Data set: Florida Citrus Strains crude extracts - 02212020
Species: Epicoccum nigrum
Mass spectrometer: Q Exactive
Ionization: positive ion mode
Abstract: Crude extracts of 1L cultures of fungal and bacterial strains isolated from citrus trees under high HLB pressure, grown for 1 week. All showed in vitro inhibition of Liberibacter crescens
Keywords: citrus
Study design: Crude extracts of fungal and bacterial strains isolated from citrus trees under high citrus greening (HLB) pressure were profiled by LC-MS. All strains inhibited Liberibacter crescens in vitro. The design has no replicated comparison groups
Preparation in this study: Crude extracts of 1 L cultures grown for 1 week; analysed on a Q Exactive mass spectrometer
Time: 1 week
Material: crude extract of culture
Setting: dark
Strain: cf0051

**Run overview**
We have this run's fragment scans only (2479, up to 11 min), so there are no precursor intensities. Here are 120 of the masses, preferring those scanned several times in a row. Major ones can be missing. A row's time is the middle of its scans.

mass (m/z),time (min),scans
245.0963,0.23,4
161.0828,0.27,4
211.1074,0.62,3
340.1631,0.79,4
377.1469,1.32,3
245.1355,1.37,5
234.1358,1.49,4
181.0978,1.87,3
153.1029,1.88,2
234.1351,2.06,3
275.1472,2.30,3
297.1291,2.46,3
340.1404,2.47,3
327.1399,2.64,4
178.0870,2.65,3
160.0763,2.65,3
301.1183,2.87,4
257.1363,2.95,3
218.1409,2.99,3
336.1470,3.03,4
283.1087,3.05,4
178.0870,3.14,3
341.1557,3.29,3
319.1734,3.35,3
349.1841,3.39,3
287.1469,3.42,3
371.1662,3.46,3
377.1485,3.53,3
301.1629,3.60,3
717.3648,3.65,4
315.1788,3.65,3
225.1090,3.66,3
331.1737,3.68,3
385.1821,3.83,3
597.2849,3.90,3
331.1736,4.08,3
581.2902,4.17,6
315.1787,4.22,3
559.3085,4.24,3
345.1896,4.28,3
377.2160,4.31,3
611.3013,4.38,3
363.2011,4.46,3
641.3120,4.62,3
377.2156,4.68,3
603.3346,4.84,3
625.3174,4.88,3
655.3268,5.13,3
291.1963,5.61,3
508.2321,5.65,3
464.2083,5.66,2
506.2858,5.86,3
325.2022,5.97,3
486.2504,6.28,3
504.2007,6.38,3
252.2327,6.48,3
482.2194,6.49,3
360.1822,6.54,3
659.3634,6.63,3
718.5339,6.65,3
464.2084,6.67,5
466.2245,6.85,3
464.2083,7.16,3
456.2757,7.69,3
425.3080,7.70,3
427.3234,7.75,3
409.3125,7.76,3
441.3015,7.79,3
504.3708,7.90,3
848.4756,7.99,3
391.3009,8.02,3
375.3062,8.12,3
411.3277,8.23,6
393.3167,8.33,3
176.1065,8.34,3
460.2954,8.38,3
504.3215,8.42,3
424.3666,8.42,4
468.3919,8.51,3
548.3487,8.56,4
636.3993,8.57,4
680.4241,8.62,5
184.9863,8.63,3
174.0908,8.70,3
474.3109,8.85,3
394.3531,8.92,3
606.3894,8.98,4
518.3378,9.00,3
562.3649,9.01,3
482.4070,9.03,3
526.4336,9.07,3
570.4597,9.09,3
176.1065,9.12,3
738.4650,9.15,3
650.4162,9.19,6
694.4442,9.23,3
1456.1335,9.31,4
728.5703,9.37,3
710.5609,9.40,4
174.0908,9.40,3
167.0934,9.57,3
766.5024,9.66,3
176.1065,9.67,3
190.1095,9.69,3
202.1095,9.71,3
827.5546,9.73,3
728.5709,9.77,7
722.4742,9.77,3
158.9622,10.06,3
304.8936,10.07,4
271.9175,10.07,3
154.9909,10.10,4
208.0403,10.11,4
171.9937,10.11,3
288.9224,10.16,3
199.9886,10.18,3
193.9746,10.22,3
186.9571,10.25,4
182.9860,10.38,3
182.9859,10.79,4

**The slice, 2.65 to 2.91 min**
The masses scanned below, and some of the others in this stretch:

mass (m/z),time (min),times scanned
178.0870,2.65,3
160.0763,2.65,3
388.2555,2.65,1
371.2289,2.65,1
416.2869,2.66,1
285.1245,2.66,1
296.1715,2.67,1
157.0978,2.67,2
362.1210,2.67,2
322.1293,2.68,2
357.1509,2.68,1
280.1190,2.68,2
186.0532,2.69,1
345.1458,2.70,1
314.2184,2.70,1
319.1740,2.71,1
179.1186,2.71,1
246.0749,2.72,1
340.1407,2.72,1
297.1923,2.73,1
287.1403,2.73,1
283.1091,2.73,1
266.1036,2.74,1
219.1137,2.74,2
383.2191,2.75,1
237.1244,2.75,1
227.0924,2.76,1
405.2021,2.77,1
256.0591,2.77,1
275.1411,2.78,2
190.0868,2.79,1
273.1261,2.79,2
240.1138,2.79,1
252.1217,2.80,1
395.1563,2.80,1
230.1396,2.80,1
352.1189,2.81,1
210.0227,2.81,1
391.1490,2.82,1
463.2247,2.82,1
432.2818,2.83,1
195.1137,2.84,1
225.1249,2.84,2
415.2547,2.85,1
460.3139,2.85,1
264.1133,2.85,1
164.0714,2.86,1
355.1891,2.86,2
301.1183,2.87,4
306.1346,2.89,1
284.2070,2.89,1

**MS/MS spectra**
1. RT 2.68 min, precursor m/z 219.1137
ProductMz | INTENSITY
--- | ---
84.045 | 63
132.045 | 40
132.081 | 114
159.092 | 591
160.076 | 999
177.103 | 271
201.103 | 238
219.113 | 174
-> C12H15N2O2+; most likely C12H14N2O2 as [M+H]+. No structure assigned. (p = 1.00). Likely class: Indoles and derivatives.
Possible structures for C12H14N2O2 [M+H]+ (probability): 11% N-Acetylserotonin, CC(=O)NCCc1c[nH]c2ccc(O)cc12; 3% 3a-acetoxyl-1,2,3,3a,8,8a-hexahydropyrrolo-[2,3-b]indol, CC(=O)OC12CCNC1Nc1ccccc12; 86% something else
Assigned peaks: 84.045 C4H6NO+; 132.045 C8H6NO+; 132.081 C9H10N+; 159.092 C10H11N2+; 160.076 C10H10NO+; 177.103 C10H13N2O+; 201.103 C12H13N2O+; 219.113 C12H15N2O2+ (precursor)

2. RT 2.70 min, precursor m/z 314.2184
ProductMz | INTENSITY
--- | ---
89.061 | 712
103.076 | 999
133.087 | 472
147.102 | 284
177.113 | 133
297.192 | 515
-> [M+NH4]+ of C13H28O7, probably hexaethylene glycol monomethyl ether, COCCOCCOCCOCCOCCOCCO. (p = 0.80).
Possible structures for C13H28O7 [M+NH4]+ (probability): 80% hexaethylene glycol monomethyl ether, COCCOCCOCCOCCOCCOCCO; 20% something else
Assigned peaks: 89.061 C4H9O2+; 103.076 C5H11O2+; 133.087 C6H13O3+; 147.102 C7H15O3+; 297.192 C13H29O7+

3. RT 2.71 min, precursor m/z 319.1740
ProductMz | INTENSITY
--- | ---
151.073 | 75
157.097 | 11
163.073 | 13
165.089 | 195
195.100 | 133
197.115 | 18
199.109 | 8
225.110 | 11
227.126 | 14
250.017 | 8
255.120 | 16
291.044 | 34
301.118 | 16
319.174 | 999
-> Elutes with scan 2, and the two masses fit one molecule, C13H28O7, as [M+NH4]+ there and [M+Na]+ here. [M+Na]+ of C13H28O7, probably hexaethylene glycol monomethyl ether, COCCOCCOCCOCCOCCOCCO. This ion alone may not settle the call. (p = 0.76).
Assigned peaks: 197.115 C9H18NaO3+; 227.126 C10H20NaO4+; 319.174 C13H28NaO7+ (precursor)

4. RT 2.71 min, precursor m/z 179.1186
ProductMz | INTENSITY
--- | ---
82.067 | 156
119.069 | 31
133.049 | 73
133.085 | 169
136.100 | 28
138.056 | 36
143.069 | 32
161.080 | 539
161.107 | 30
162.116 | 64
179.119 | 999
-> Ion formula probably C10H15N2O+.

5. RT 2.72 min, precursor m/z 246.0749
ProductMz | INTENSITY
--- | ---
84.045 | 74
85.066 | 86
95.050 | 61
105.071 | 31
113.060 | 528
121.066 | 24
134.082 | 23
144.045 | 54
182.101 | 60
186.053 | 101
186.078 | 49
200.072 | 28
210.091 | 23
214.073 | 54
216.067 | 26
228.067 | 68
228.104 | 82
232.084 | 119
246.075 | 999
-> Ion formula probably C11H13NNaO4+. (p = 0.60).
Assigned peaks: 84.045 C4H6NO+; 85.066 C5H9O+; 95.050 C6H7O+; 105.071 C8H9+; 113.060 C6H9O2+; 121.066 C8H9O+; 144.045 C9H6NO+; 186.053 C9H9NNaO2+; 186.078 C8H12NO4+; 246.075 C11H13NNaO4+ (precursor)

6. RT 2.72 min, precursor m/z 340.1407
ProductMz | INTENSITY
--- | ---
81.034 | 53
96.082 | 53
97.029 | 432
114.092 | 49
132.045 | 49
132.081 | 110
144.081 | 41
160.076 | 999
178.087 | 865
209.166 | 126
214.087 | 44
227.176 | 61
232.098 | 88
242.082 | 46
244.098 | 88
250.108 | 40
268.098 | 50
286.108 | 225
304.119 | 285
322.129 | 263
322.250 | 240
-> C16H22NO7+; most likely C16H21NO7 as [M+H]+. No structure assigned. (p = 0.97).
Assigned peaks: 81.034 C5H5O+; 96.082 C6H10N+; 97.029 C5H5O2+; 114.092 C6H12NO+; 132.045 C8H6NO+; 132.081 C9H10N+; 144.081 C10H10N+; 160.076 C10H10NO+; 178.087 C10H12NO2+; 214.087 C13H12NO2+; 232.098 C13H14NO3+; 242.082 C14H12NO3+; 244.098 C14H14NO3+; 250.108 C13H16NO4+; 268.098 C16H14NO3+; 286.108 C16H16NO4+; 304.119 C16H18NO5+; 322.129 C16H20NO6+

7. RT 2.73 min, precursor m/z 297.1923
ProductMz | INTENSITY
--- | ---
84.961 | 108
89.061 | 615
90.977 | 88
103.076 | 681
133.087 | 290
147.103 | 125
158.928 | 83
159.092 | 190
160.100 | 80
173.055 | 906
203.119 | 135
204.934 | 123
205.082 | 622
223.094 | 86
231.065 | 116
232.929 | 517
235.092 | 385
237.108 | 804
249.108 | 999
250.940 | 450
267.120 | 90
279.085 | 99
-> Comes out with scan 2, and the two masses fit one molecule, C13H28O7, as [M+NH4]+ there and [M+H]+ here. So this ion is probably C13H29O7+.

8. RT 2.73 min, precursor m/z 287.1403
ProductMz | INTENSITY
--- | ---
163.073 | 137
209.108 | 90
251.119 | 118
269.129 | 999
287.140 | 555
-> C16H19N2O3+; most likely C16H18N2O3 as [M+H]+. No structure assigned. (p = 0.97). Likely class: Harmala alkaloids.
Possible structures for C16H18N2O3 [M+H]+ (probability): 11% OCC(O)C(O)CCc1nccc2c1[nH]c1ccccc12 (in silico); 89% something else
Assigned peaks: 209.108 C14H13N2+; 251.119 C16H15N2O+; 269.129 C16H17N2O2+; 287.140 C16H19N2O3+ (precursor)

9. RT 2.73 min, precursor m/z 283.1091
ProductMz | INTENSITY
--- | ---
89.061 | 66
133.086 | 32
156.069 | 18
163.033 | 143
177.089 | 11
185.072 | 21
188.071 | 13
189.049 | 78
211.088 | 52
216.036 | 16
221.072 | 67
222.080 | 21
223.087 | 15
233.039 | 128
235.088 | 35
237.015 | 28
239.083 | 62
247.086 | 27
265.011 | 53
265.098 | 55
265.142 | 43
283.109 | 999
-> Ion formula probably C16H15N2O3+.

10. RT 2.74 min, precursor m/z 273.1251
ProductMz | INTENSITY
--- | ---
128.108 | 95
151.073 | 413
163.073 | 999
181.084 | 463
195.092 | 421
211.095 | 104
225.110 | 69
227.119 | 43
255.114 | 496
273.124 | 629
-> Ion formula probably C15H17N2O3+. This scan alone may not settle the call. Much of the strong signal is not assigned to this ion.

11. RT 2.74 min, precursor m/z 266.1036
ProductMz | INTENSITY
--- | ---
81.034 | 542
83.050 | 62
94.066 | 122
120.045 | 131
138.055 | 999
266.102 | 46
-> Ion formula probably C13H16NO5+. (p = 0.64).
Assigned peaks: 81.034 C5H5O+; 83.050 C5H7O+; 94.066 C6H8N+; 120.045 C7H6NO+; 138.055 C7H8NO2+; 266.102 C13H16NO5+ (precursor)

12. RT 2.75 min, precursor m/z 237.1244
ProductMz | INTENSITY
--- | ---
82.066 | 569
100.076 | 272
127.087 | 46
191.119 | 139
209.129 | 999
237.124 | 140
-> Composition C12H17N2O3+; not identified further. (p = 0.99).
Assigned peaks: 82.066 C5H8N+; 100.076 C5H10NO+; 127.087 C6H11N2O+; 191.119 C11H15N2O+; 209.129 C11H17N2O2+; 237.124 C12H17N2O3+ (precursor)

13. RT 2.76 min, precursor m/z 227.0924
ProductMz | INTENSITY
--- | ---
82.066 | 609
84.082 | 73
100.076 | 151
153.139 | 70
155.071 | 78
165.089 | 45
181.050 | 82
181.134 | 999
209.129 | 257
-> Ion formula probably C11H15O5+. This spectrum alone may not be enough to confirm it. Much of the strong signal is not assigned to this ion.

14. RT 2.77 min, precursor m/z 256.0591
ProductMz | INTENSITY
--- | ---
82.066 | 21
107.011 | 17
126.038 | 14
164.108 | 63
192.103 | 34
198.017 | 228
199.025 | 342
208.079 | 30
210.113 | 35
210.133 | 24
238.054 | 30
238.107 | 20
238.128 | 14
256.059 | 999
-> C12H11NNaO4+; most likely C12H11NO4 as [M+Na]+. No structure assigned. (p = 0.94).
Assigned peaks: 82.066 C5H8N+; 107.011 C4H4NaO2+; 198.017 C9H5NNaO3+; 199.025 C9H6NNaO3+•; 256.059 C12H11NNaO4+ (precursor)

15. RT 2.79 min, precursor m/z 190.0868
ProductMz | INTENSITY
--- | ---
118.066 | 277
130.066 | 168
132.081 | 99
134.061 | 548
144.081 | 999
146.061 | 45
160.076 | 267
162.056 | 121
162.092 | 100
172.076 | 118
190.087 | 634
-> Composition C11H12NO2+; not identified further. (p = 1.00).
Assigned peaks: 118.066 C8H8N+; 130.066 C9H8N+; 132.081 C9H10N+; 134.061 C8H8NO+; 144.081 C10H10N+; 146.061 C9H8NO+; 160.076 C10H10NO+; 162.056 C9H8NO2+; 162.092 C10H12NO+; 172.076 C11H10NO+; 190.087 C11H12NO2+ (precursor)

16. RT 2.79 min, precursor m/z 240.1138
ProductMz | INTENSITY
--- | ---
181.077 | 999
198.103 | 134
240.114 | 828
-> C14H14N3O+; most likely C14H13N3O as [M+H]+. No structure assigned. (p = 0.97).
Possible structures for C14H13N3O [M+H]+ (probability): 10% CC(=O)NCc1nccc2c1[nH]c1ccccc12 (in silico); 5% N-(4-quinoxalin-6-ylbut-3-ynyl)acetamide, CC(=O)NCCC#Cc1ccc2nccnc2c1; 4% N-(4-quinoxalin-2-ylbut-3-ynyl)acetamide, CC(=O)NCCC#Cc1cnc2ccccc2n1; 81% something else
Assigned peaks: 181.077 C12H9N2+; 198.103 C12H12N3+; 240.114 C14H14N3O+ (precursor)

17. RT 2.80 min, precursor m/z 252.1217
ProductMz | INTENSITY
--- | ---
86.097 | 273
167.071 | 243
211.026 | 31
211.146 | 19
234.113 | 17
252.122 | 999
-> Ion formula probably C11H19NNaO4+. (p = 0.81).
Assigned peaks: 86.097 C5H12N+; 167.071 C9H11O3+; 252.122 C11H19NNaO4+ (precursor)

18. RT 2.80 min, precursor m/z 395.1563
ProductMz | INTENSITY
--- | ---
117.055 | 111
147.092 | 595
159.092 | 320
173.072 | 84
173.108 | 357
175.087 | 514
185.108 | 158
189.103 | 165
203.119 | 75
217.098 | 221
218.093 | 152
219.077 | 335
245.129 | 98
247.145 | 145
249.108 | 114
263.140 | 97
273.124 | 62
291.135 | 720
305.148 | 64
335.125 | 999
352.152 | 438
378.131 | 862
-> C17H23N4O7+; most likely C17H22N4O7 as [M+H]+. No structure assigned. (p = 0.91).
Possible structures for C17H22N4O7 [M+H]+ (probability): 11% Cc1cc2nc(C(=O)NC(N)=O)c(=O)n(CC(O)C(O)C(O)CO)c2cc1C (in silico); 89% something else
Assigned peaks: 117.055 C5H9O3+; 147.092 C9H11N2+; 159.092 C10H11N2+; 173.072 C10H9N2O+; 173.108 C11H13N2+; 175.087 C10H11N2O+; 185.108 C12H13N2+; 189.103 C11H13N2O+; 203.119 C12H15N2O+; 217.098 C12H13N2O2+; 218.093 C11H12N3O2+; 219.077 C11H11N2O3+; 245.129 C14H17N2O2+; 247.145 C14H19N2O2+; 263.140 C14H19N2O3+; 273.124 C15H17N2O3+; 291.135 C15H19N2O4+; 335.125 C16H19N2O6+; 352.152 C16H22N3O6+; 378.131 C17H20N3O7+

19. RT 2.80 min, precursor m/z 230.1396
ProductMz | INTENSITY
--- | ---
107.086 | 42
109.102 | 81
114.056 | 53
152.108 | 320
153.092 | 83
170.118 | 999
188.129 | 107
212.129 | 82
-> Composition C11H20NO4+; not identified further. (p = 1.00).
Assigned peaks: 107.086 C8H11+; 109.102 C8H13+; 114.056 C5H8NO2+; 152.108 C9H14NO+; 153.092 C9H13O2+; 170.118 C9H16NO2+; 188.129 C9H18NO3+; 212.129 C11H18NO3+

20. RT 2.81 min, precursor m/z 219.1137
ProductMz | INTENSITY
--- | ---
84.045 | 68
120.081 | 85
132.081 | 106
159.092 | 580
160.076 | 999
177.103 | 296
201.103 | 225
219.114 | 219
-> Composition C12H15N2O2+; not identified further. (p = 1.00). Likely class: Indoles and derivatives.
Assigned peaks: 84.045 C4H6NO+; 120.081 C8H10N+; 132.081 C9H10N+; 159.092 C10H11N2+; 160.076 C10H10NO+; 177.103 C10H13N2O+; 201.103 C12H13N2O+; 219.114 C12H15N2O2+ (precursor)

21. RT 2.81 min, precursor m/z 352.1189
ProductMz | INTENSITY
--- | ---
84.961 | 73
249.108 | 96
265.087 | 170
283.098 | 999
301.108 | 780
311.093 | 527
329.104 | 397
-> Formula candidates: C20H18NO5+, score 0.64; C12H22N3O7S+, score 0.33. Top candidate: [M+H]+ of C20H17NO5. Assuming C20H18NO5+: assigned ions: 311.093 C18H15O5+, 283.098 C17H15O4+, 265.087 C17H13O3+.

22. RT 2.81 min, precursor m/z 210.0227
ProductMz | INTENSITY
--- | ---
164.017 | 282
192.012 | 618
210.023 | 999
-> C9H8NO3S+; most likely C9H7NO3S as [M+H]+. No structure assigned. (p = 0.93).
Assigned peaks: 164.017 C8H6NOS+; 192.012 C9H6NO2S+; 210.023 C9H8NO3S+ (precursor)

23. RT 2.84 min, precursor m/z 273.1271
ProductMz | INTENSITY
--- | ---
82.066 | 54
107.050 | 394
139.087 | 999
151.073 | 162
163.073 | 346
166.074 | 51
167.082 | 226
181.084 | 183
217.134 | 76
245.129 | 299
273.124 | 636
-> By mass alone: 167.082 C8H11N2O2+, 139.087 C7H11N2O+, 107.050 C7H7O+, 82.066 C5H8N+.

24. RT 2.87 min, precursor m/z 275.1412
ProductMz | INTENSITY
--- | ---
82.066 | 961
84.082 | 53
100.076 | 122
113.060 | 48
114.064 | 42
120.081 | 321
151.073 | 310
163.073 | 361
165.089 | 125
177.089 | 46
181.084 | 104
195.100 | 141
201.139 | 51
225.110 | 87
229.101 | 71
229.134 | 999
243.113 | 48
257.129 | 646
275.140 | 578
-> C15H19N2O3+; most likely C15H18N2O3 as [M+H]+. No structure assigned. (p = 0.92). Likely class: Carboxylic acids and derivatives.
Assigned peaks: 82.066 C5H8N+; 84.082 C5H10N+; 100.076 C5H10NO+; 113.060 C6H9O2+; 120.081 C8H10N+; 201.139 C13H17N2+; 229.134 C14H17N2O+; 243.113 C14H15N2O2+; 257.129 C15H17N2O2+; 275.140 C15H19N2O3+ (precursor)

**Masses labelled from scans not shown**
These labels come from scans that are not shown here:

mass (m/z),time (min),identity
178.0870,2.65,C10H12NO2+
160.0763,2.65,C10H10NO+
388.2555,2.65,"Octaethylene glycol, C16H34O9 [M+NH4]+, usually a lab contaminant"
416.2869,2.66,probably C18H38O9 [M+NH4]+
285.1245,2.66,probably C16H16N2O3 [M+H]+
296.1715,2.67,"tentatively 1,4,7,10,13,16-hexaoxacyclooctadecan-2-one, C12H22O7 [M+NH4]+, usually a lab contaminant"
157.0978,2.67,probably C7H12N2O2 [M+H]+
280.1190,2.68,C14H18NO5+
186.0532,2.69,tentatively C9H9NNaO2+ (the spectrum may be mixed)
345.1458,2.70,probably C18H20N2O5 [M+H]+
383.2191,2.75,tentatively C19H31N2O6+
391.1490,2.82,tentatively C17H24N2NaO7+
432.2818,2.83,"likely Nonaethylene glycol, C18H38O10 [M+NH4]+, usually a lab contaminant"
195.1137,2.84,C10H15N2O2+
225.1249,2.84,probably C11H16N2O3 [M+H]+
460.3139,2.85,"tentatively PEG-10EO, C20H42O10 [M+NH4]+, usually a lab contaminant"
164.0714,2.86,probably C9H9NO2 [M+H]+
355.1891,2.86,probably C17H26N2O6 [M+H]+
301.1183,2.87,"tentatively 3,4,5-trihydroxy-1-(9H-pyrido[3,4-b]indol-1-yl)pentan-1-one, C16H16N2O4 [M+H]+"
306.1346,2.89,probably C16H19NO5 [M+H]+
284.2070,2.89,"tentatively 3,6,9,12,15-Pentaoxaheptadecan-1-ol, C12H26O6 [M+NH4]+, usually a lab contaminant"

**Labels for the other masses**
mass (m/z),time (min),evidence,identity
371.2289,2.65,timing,"probably [M+H]+ of the molecule that gives 388.2555 (Octaethylene glycol), usually a lab contaminant"
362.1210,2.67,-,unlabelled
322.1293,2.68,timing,probably [M+H-H2O]+ of the molecule that gives 340.1407 (C16H21NO7)
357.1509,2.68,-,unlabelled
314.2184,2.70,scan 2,"likely hexaethylene glycol monomethyl ether, C13H28O7 [M+NH4]+, usually a lab contaminant"
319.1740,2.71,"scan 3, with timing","probably [M+Na]+ of the molecule that gives 314.2184 (likely hexaethylene glycol monomethyl ether), usually a lab contaminant"
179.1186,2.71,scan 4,tentatively C10H15N2O+
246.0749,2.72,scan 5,tentatively C11H13NNaO4+
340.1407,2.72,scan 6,probably C16H21NO7 [M+H]+
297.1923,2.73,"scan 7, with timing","probably [M+H]+ of the molecule that gives 314.2184 (likely hexaethylene glycol monomethyl ether), usually a lab contaminant"
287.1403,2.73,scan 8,probably C16H18N2O3 [M+H]+
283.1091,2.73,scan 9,tentatively C16H15N2O3+
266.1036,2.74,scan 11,tentatively C13H16NO5+
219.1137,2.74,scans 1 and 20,probably C12H14N2O2 [M+H]+
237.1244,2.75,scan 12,C12H17N2O3+
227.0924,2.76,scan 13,tentatively C11H15O5+ (the spectrum may be mixed)
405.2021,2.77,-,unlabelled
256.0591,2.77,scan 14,probably C12H11NO4 [M+Na]+
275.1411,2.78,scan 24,probably C15H18N2O3 [M+H]+
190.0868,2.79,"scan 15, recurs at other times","C11H12NO2+ (perhaps background, or a peak's tail)"
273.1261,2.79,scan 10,tentatively C15H17N2O3+ (the spectrum may be mixed)
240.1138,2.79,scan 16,probably C14H13N3O [M+H]+
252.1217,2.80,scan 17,tentatively C11H19NNaO4+
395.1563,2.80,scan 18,probably C17H22N4O7 [M+H]+
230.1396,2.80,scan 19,C11H20NO4+
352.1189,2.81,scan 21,unlabelled
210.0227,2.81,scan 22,probably C9H7NO3S [M+H]+
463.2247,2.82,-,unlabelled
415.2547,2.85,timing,"probably [M+H]+ of the molecule that gives 432.2818 (likely Nonaethylene glycol), usually a lab contaminant"
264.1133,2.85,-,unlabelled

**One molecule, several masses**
- At 2.65 min, 2 masses probably come from one molecule, Octaethylene glycol (C16H34O9), usually a lab contaminant: 388.2555 [M+NH4]+ and 371.2289 [M+H]+.
- At 2.70 min, 3 masses probably come from one molecule, likely hexaethylene glycol monomethyl ether (C13H28O7), usually a lab contaminant: 314.2184 [M+NH4]+, 297.1923 [M+H]+ and 319.1740 [M+Na]+.
- At 2.72 min, 2 masses probably come from one molecule, C16H21NO7: 340.1407 [M+H]+ and 322.1293 [M+H-H2O]+.
- At 2.83 min, 2 masses probably come from one molecule, likely Nonaethylene glycol (C18H38O10), usually a lab contaminant: 432.2818 [M+NH4]+ and 415.2547 [M+H]+.